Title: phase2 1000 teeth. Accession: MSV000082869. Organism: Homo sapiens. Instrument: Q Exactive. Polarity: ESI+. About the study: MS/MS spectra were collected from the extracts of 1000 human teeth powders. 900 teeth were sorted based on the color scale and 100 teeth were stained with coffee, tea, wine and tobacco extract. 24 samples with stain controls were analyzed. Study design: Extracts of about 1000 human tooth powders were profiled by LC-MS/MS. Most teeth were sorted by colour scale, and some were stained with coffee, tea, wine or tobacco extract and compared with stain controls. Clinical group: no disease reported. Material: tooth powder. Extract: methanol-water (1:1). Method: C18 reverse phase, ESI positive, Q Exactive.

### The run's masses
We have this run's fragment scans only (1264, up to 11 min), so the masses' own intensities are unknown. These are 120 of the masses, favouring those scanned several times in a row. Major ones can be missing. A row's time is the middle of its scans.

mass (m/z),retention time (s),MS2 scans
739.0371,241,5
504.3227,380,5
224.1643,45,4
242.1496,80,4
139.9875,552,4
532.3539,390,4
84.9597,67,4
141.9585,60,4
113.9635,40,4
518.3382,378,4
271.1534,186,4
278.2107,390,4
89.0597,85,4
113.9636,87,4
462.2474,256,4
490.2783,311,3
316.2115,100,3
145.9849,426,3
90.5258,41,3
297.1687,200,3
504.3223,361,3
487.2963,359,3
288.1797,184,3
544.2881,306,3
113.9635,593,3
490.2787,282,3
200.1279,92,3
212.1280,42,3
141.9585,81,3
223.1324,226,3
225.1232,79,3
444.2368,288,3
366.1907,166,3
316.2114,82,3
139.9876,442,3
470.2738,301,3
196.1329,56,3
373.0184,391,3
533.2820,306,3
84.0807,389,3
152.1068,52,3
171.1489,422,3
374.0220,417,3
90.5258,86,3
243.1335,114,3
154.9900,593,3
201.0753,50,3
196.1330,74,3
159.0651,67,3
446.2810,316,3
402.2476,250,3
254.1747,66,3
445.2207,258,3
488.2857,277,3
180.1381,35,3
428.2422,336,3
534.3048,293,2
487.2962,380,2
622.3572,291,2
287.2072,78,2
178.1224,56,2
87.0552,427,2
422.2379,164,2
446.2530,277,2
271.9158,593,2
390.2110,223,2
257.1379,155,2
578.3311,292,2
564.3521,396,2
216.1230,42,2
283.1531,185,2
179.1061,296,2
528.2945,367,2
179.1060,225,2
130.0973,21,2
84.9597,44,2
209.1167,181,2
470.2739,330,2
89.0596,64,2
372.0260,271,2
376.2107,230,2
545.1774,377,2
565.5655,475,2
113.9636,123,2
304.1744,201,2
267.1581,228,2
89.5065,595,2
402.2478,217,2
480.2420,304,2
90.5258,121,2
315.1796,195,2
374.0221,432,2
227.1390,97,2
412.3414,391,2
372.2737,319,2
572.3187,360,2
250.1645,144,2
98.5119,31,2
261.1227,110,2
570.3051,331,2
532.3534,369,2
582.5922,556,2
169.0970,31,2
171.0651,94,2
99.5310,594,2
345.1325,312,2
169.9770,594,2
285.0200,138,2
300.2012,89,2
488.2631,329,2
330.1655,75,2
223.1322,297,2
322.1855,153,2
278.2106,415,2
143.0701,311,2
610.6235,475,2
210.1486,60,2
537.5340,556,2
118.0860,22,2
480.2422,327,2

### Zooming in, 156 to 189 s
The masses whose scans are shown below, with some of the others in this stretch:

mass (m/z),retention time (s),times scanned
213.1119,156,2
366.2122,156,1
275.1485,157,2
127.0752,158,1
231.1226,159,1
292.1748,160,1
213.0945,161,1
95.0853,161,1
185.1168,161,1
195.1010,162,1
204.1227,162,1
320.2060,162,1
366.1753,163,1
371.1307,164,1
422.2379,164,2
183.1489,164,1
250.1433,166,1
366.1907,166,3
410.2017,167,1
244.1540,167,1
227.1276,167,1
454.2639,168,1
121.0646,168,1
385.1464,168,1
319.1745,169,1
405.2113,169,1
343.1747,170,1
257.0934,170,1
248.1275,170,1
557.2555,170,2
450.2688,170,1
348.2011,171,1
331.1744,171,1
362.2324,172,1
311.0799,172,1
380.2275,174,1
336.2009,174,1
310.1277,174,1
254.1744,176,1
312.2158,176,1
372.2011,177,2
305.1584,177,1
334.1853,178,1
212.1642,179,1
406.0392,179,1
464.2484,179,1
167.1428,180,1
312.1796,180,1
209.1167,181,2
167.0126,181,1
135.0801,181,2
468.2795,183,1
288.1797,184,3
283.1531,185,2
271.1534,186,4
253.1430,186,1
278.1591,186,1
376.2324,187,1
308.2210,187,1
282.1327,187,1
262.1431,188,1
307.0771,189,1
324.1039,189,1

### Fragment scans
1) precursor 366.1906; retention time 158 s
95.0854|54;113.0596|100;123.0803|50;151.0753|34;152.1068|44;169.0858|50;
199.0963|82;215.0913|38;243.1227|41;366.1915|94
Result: Ion C19H28NO6+, likely [M+H]+ of C19H27NO6; structure open.
Peak formulas, by exact mass:
  95.0854 = C7H11+
  113.0596 = C6H9O2+
  123.0803 = C8H11O+
  151.0753 = C9H11O2+
  152.1068 = C9H14NO+
  169.0858 = C9H13O3+
  199.0963 = C10H15O4+
  215.0913 = C10H15O5+
  243.1227 = C12H19O5+
  366.1915 = C19H28NO6+ (precursor)

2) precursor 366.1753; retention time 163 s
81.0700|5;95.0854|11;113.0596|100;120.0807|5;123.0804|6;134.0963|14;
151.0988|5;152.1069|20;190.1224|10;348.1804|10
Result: Best ion formula, uncertain: C15H28NO9+. This ion alone may not settle the call.
Peak formulas, by exact mass:
  81.0700 = C6H9+
  95.0854 = C7H11+
  113.0596 = C6H9O2+
  120.0807 = C8H10N+
  123.0804 = C8H11O+
  134.0963 = C9H12N+
  152.1069 = C9H14NO+
  190.1224 = C12H16NO+

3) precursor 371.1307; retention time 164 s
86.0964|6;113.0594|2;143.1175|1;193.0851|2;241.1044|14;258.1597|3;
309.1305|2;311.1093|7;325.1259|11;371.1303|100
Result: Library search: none. No confident formula. Neutral losses: CH2O2 to 325.1259, C2H4O2 to 311.1093. By mass alone: 113.0594 C6H9O2+, 86.0964 C5H12N+.

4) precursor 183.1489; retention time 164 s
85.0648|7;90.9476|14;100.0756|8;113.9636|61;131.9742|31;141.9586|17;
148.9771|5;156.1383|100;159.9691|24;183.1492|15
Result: The ion is C10H19N2O+. A better scan would help confirm this. Some main peaks are unassigned, so the spectrum may be mixed.

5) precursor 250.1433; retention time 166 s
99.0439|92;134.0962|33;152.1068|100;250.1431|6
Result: The ion is C14H20NO3+.
Peak formulas, by exact mass:
  99.0439 = C5H7O2+
  134.0962 = C9H12N+
  152.1068 = C9H14NO+
  250.1431 = C14H20NO3+ (precursor)

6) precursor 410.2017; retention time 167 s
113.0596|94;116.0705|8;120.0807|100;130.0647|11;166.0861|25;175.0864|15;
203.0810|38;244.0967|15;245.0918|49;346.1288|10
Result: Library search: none. No confident formula. By mass alone: 130.0647 C9H8N+, 120.0807 C8H10N+, 116.0705 C5H10NO2+, 113.0596 C6H9O2+.

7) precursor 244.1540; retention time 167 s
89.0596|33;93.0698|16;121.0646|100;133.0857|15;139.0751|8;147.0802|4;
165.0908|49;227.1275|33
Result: The ion is C12H22NO4+.
Peak formulas, by exact mass:
  89.0596 = C4H9O2+
  93.0698 = C7H9+
  121.0646 = C8H9O+
  133.0857 = C6H13O3+
  139.0751 = C8H11O2+
  147.0802 = C10H11O+
  165.0908 = C10H13O2+
  227.1275 = C12H19O4+

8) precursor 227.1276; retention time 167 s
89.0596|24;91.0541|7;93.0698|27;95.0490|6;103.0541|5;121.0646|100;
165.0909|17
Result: The ion is C12H19O4+. Class: Phenol ethers.
Peak formulas, by exact mass:
  89.0596 = C4H9O2+
  91.0541 = C7H7+
  93.0698 = C7H9+
  95.0490 = C6H7O+
  103.0541 = C8H7+
  121.0646 = C8H9O+
  165.0909 = C10H13O2+

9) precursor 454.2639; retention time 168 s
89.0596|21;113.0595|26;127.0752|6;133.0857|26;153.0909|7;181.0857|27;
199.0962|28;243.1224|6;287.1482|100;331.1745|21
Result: Ion C20H40NO10+, likely [M+NH4]+ of C20H36O10; structure open.
Peak formulas, by exact mass:
  89.0596 = C4H9O2+
  113.0595 = C6H9O2+
  127.0752 = C7H11O2+
  133.0857 = C6H13O3+
  153.0909 = C9H13O2+
  181.0857 = C10H13O3+
  199.0962 = C10H15O4+
  243.1224 = C12H19O5+

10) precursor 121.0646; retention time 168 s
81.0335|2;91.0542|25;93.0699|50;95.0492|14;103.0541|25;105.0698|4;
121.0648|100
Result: The ion is C8H9O+. Class: Benzene and substituted derivatives. Possibly formed in the source.
Peak formulas, by exact mass:
  81.0335 = C5H5O+
  91.0542 = C7H7+
  93.0699 = C7H9+
  95.0492 = C6H7O+
  103.0541 = C8H7+
  121.0648 = C8H9O+ (precursor)

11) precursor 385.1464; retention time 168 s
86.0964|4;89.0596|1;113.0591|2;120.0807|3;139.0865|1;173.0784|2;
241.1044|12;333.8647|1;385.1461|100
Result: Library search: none. No confident formula. By mass alone: 120.0807 C8H10N+, 86.0964 C5H12N+.

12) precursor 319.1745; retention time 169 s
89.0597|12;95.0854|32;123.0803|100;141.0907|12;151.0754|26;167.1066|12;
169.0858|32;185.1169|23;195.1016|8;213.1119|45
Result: The ion is C15H27O7+.
Peak formulas, by exact mass:
  89.0597 = C4H9O2+
  95.0854 = C7H11+
  123.0803 = C8H11O+
  141.0907 = C8H13O2+
  151.0754 = C9H11O2+
  167.1066 = C10H15O2+
  169.0858 = C9H13O3+
  185.1169 = C10H17O3+
  213.1119 = C11H17O4+

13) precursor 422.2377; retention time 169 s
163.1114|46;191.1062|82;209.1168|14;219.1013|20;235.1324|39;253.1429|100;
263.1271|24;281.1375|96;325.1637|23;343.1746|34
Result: Ion C19H36NO9+, likely [M+NH4]+ of C19H32O9; structure open. Some main peaks are unassigned, so the spectrum may be mixed.

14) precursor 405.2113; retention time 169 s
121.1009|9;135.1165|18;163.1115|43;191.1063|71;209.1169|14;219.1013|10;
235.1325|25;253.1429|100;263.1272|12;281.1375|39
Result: Ion C19H33O9+, likely [M+H]+ of C19H32O9; structure open.
Peak formulas, by exact mass:
  121.1009 = C9H13+
  135.1165 = C10H15+
  163.1115 = C11H15O+
  191.1063 = C12H15O2+
  209.1169 = C12H17O3+
  219.1013 = C13H15O3+
  253.1429 = C14H21O4+

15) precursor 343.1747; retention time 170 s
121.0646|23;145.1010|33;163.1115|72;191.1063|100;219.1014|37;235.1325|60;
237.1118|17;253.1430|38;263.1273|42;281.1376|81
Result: The ion is C17H27O7+.
Peak formulas, by exact mass:
  121.0646 = C8H9O+
  145.1010 = C11H13+
  163.1115 = C11H15O+
  191.1063 = C12H15O2+
  235.1325 = C14H19O3+
  237.1118 = C13H17O4+
  253.1430 = C14H21O4+
  263.1273 = C15H19O4+
  281.1376 = C15H21O5+

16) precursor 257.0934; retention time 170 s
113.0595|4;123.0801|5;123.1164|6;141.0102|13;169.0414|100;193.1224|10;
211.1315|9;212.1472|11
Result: Best ion formula, uncertain: C13H18ClO3+.
Peak formulas, by exact mass:
  113.0595 = C6H9O2+
  123.0801 = C8H11O+
  123.1164 = C9H15+
  141.0102 = C7H6ClO+
  169.0414 = C9H10ClO+
  193.1224 = C12H17O2+

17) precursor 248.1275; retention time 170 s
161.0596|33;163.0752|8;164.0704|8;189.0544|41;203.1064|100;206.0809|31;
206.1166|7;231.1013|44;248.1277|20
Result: The ion is C14H18NO3+.
Peak formulas, by exact mass:
  161.0596 = C10H9O2+
  163.0752 = C10H11O2+
  164.0704 = C9H10NO2+
  189.0544 = C11H9O3+
  203.1064 = C13H15O2+
  206.0809 = C11H12NO3+
  206.1166 = C12H16NO2+
  231.1013 = C14H15O3+
  248.1277 = C14H18NO3+ (precursor)

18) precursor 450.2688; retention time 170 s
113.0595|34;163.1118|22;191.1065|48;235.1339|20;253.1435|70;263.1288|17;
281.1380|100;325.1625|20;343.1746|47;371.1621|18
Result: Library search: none. No confident formula. By mass alone: 163.1118 C11H15O+, 113.0595 C6H9O2+.

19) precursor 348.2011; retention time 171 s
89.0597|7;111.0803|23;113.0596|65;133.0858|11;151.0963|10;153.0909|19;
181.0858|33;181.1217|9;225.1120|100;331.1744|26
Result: Ion C16H30NO7+, likely [M+NH4]+ of C16H26O7; structure open.
Chance of each structure for C16H26O7 [M+NH4]+:
  CC12CCC(C(=O)OCCOCCOCCO)(OC1=O)C2(C)C (in silico) 9%
  Tetraethylene glycol dimethacrylate, C=C(C)C(=O)OCCOCCOCCOCCOC(=O)C(=C)C 4%
  none of these 87%
Peak formulas, by exact mass:
  89.0597 = C4H9O2+
  111.0803 = C7H11O+
  113.0596 = C6H9O2+
  133.0858 = C6H13O3+
  151.0963 = C6H15O4+
  153.0909 = C9H13O2+
  181.0858 = C10H13O3+
  181.1217 = C11H17O2+
  331.1744 = C16H27O7+

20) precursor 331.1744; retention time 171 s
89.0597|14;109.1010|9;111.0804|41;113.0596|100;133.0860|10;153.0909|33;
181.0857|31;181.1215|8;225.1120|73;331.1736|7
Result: Elutes with scan 19, and together they fit one molecule, C16H26O7, as [M+NH4]+ there and [M+H]+ here. So this ion is probably C16H27O7+.
Peak formulas, by exact mass:
  89.0597 = C4H9O2+
  109.1010 = C8H13+
  111.0804 = C7H11O+
  113.0596 = C6H9O2+
  133.0860 = C6H13O3+
  153.0909 = C9H13O2+
  181.0857 = C10H13O3+
  181.1215 = C11H17O2+
  225.1120 = C12H17O4+
  331.1736 = C16H27O7+ (precursor)

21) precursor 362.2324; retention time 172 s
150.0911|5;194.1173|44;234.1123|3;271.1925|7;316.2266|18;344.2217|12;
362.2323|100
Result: Ion C21H32NO4+, likely [M+H]+ of C21H31NO4; structure open.
Peak formulas, by exact mass:
  150.0911 = C9H12NO+
  194.1173 = C11H16NO2+
  234.1123 = C13H16NO3+
  271.1925 = C18H25NO+•
  316.2266 = C20H30NO2+
  344.2217 = C21H30NO3+
  362.2323 = C21H32NO4+ (precursor)

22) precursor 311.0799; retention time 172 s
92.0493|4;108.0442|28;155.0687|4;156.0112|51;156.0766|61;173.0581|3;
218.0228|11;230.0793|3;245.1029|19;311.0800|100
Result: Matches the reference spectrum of Sulfadimethoxine. Formula C12H14N4O4S, ion [M+H]+, structure c1(OC)nc(NS(=O)(=O)c2ccc(N)cc2)cc(OC)n1.
Peak formulas, by exact mass:
  92.0493 = C6H6N+ (*c1ccc(N)cc1)
  108.0442 = C6H6NO+
  156.0112 = C6H6NO2S+ (*S(=O)(=O)c1ccc(N)cc1)
  156.0766 = C6H10N3O2+ (*Nc1cc(OC)nc(OC)n1)
  218.0228 = C6H8N3O4S+ (*S(=O)(=O)Nc1cc(OC)nc(OC)n1)
  245.1029 = C12H13N4O2+
  311.0800 = C12H15N4O4S+ (precursor)

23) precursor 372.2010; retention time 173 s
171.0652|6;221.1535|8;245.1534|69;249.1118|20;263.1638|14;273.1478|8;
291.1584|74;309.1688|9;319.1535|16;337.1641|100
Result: Ion C18H30NO7+, likely [M+NH4]+ of C18H26O7; structure open.
Peak formulas, by exact mass:
  171.0652 = C8H11O4+
  221.1535 = C14H21O2+
  245.1534 = C16H21O2+
  263.1638 = C16H23O3+
  273.1478 = C17H21O3+
  291.1584 = C17H23O4+
  309.1688 = C17H25O5+
  319.1535 = C18H23O5+
  337.1641 = C18H25O6+

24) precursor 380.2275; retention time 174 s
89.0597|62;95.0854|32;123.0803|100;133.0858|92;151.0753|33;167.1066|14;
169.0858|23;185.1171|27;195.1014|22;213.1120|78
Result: Ion C17H34NO8+, likely [M+NH4]+ of C17H30O8; structure open.
Peak formulas, by exact mass:
  89.0597 = C4H9O2+
  95.0854 = C7H11+
  123.0803 = C8H11O+
  133.0858 = C6H13O3+
  151.0753 = C9H11O2+
  167.1066 = C10H15O2+
  169.0858 = C9H13O3+
  185.1171 = C10H17O3+
  195.1014 = C11H15O3+

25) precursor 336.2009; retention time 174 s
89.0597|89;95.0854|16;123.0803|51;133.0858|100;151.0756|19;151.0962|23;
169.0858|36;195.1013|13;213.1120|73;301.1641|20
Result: Ion C15H30NO7+, likely [M+NH4]+ of C15H26O7; structure open.
Peak formulas, by exact mass:
  89.0597 = C4H9O2+
  95.0854 = C7H11+
  123.0803 = C8H11O+
  133.0858 = C6H13O3+
  151.0756 = C9H11O2+
  151.0962 = C6H15O4+
  169.0858 = C9H13O3+
  301.1641 = C15H25O6+

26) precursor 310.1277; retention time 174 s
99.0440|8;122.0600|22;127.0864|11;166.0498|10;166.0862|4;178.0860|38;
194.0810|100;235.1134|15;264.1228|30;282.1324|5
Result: Ion C15H20NO6+, likely [M+H]+ of C15H19NO6; structure open.
Peak formulas, by exact mass:
  99.0440 = C5H7O2+
  122.0600 = C7H8NO+
  166.0498 = C8H8NO3+
  166.0862 = C9H12NO2+
  178.0860 = C10H12NO2+
  194.0810 = C10H12NO3+
  264.1228 = C14H18NO4+
  282.1324 = C14H20NO5+

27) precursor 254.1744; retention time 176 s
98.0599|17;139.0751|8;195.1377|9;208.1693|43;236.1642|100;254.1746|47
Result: Ion C14H24NO3+, likely [M+H]+ of C14H23NO3; structure open. Class: Pyrrolidines.
Chance of each structure for C14H23NO3 [M+H]+:
  CC1(C(=O)O)CCC(C(=O)N2CCCC2)C1(C)C 45%
  none of these 55%
Peak formulas, by exact mass:
  98.0599 = C5H8NO+
  139.0751 = C8H11O2+
  195.1377 = C12H19O2+
  208.1693 = C13H22NO+
  236.1642 = C14H22NO2+
  254.1746 = C14H24NO3+ (precursor)

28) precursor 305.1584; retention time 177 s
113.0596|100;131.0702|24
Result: Best ion formula, uncertain: C14H25O7+.
Peak formulas, by exact mass:
  113.0596 = C6H9O2+
  131.0702 = C6H11O3+

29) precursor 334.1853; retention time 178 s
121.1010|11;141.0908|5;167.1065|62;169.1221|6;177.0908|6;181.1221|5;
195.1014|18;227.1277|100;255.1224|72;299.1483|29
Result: Ion C15H28NO7+, likely [M+NH4]+ of C15H24O7; structure open.
Peak formulas, by exact mass:
  121.1010 = C9H13+
  141.0908 = C8H13O2+
  167.1065 = C10H15O2+
  169.1221 = C10H17O2+
  177.0908 = C11H13O2+
  181.1221 = C11H17O2+
  227.1277 = C12H19O4+
  255.1224 = C13H19O5+
  299.1483 = C15H23O6+

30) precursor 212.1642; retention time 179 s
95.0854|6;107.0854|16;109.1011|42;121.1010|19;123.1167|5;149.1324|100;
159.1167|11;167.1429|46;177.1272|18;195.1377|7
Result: The ion is C12H22NO2+.
Peak formulas, by exact mass:
  95.0854 = C7H11+
  107.0854 = C8H11+
  109.1011 = C8H13+
  121.1010 = C9H13+
  123.1167 = C9H15+
  149.1324 = C11H17+
  159.1167 = C12H15+
  167.1429 = C11H19O+
  177.1272 = C12H17O+
  195.1377 = C12H19O2+

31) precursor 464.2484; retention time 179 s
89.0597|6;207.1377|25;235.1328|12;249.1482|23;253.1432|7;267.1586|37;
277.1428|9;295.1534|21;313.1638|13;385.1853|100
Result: Ion C21H38NO10+, likely [M+NH4]+ of C21H34O10; structure open.
Peak formulas, by exact mass:
  89.0597 = C4H9O2+
  207.1377 = C13H19O2+
  235.1328 = C14H19O3+
  249.1482 = C15H21O3+
  253.1432 = C14H21O4+
  267.1586 = C15H23O4+
  313.1638 = C16H25O6+
  385.1853 = C19H29O8+

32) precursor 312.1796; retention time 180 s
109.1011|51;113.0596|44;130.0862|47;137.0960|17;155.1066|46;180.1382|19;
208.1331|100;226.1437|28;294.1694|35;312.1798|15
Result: The ion is C16H26NO5+. Class: Carboxylic acids and derivatives.
Peak formulas, by exact mass:
  109.1011 = C8H13+
  113.0596 = C6H9O2+
  130.0862 = C6H12NO2+
  137.0960 = C9H13O+
  155.1066 = C9H15O2+
  180.1382 = C11H18NO+
  208.1331 = C12H18NO2+
  226.1437 = C12H20NO3+
  294.1694 = C16H24NO4+
  312.1798 = C16H26NO5+ (precursor)

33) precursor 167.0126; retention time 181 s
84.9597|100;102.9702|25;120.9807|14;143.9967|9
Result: Likely inorganic or metal-containing ion.

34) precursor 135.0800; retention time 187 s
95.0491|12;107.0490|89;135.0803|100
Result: The ion is C9H11O+. Class: Phenol ethers.
Peak formulas, by exact mass:
  95.0491 = C6H7O+
  107.0490 = C7H7O+
  135.0803 = C9H11O+ (precursor)

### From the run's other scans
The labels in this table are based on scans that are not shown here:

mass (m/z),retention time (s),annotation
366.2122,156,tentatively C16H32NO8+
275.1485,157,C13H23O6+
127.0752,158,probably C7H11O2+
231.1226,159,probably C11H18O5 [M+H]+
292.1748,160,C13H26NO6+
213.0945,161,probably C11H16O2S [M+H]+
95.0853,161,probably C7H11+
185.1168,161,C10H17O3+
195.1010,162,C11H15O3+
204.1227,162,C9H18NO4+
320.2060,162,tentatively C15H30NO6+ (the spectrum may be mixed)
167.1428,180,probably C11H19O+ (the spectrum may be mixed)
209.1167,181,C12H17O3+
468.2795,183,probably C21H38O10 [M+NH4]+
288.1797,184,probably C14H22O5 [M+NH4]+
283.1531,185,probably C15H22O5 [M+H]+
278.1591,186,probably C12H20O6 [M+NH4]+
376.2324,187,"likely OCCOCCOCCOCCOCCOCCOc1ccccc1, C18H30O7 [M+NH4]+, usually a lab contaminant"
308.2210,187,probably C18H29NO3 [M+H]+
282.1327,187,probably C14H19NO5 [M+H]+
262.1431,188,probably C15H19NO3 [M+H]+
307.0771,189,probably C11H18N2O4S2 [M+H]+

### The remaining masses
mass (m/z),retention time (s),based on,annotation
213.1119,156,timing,probably [M+H-H2O]+ of the molecule that gives 231.1226 (C11H18O5)
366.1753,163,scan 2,tentatively C15H28NO9+
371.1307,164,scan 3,unknown
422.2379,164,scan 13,probably C19H32O9 [M+NH4]+ (the spectrum may be mixed)
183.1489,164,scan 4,probably C10H19N2O+ (the spectrum may be mixed)
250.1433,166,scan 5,C14H20NO3+
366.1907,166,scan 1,probably C19H27NO6 [M+H]+
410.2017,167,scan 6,unknown
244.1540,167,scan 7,C12H22NO4+
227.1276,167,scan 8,C12H19O4+
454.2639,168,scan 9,probably C20H36O10 [M+NH4]+
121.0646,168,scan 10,C8H9O+
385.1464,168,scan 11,unknown
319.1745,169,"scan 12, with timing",probably [M+H]+ of the molecule that gives 336.2009 (C15H26O7)
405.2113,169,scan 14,probably C19H32O9 [M+H]+
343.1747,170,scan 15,C17H27O7+
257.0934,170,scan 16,tentatively C13H18ClO3+
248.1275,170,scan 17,C14H18NO3+
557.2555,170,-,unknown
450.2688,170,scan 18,unknown
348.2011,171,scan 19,probably C16H26O7 [M+NH4]+
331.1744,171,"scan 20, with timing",probably [M+H]+ of the molecule that gives 348.2011 (C16H26O7)
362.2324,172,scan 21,probably C21H31NO4 [M+H]+
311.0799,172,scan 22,"putatively Sulfadimethoxine, C12H14N4O4S [M+H]+, often an added standard"
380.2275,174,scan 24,probably C17H30O8 [M+NH4]+
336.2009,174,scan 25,probably C15H26O7 [M+NH4]+
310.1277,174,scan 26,probably C15H19NO6 [M+H]+
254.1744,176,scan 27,probably C14H23NO3 [M+H]+
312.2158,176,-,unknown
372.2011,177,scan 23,probably C18H26O7 [M+NH4]+
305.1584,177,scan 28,tentatively C14H25O7+
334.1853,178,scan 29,probably C15H24O7 [M+NH4]+
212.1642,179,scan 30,C12H22NO2+
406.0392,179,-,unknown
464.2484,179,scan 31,probably C21H34O10 [M+NH4]+
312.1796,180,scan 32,C16H26NO5+
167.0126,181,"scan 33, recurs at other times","probably an inorganic or metal-containing ion (perhaps background, or a peak's tail)"
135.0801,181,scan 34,C9H11O+
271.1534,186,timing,probably [M+H]+ of the molecule that gives 288.1797 (C14H22O5)
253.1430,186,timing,probably [M+H-H2O]+ of the molecule that gives 288.1797 (C14H22O5)
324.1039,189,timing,probably [M+NH4]+ of the molecule that gives 307.0771 (C11H18N2O4S2)

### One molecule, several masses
- At 159 s, 2 masses probably come from one molecule, C11H18O5: 231.1226 [M+H]+ and 213.1119 [M+H-H2O]+.
- At 171 s, 2 masses probably come from one molecule, C16H26O7: 348.2011 [M+NH4]+ and 331.1744 [M+H]+.
- At 174 s, 2 masses probably come from one molecule, C15H26O7: 336.2009 [M+NH4]+ and 319.1745 [M+H]+.
- At 184 s, 3 masses probably come from one molecule, C14H22O5: 288.1797 [M+NH4]+, 271.1534 [M+H]+ and 253.1430 [M+H-H2O]+.
- At 189 s, 2 masses probably come from one molecule, C11H18N2O4S2: 307.0771 [M+H]+ and 324.1039 [M+NH4]+.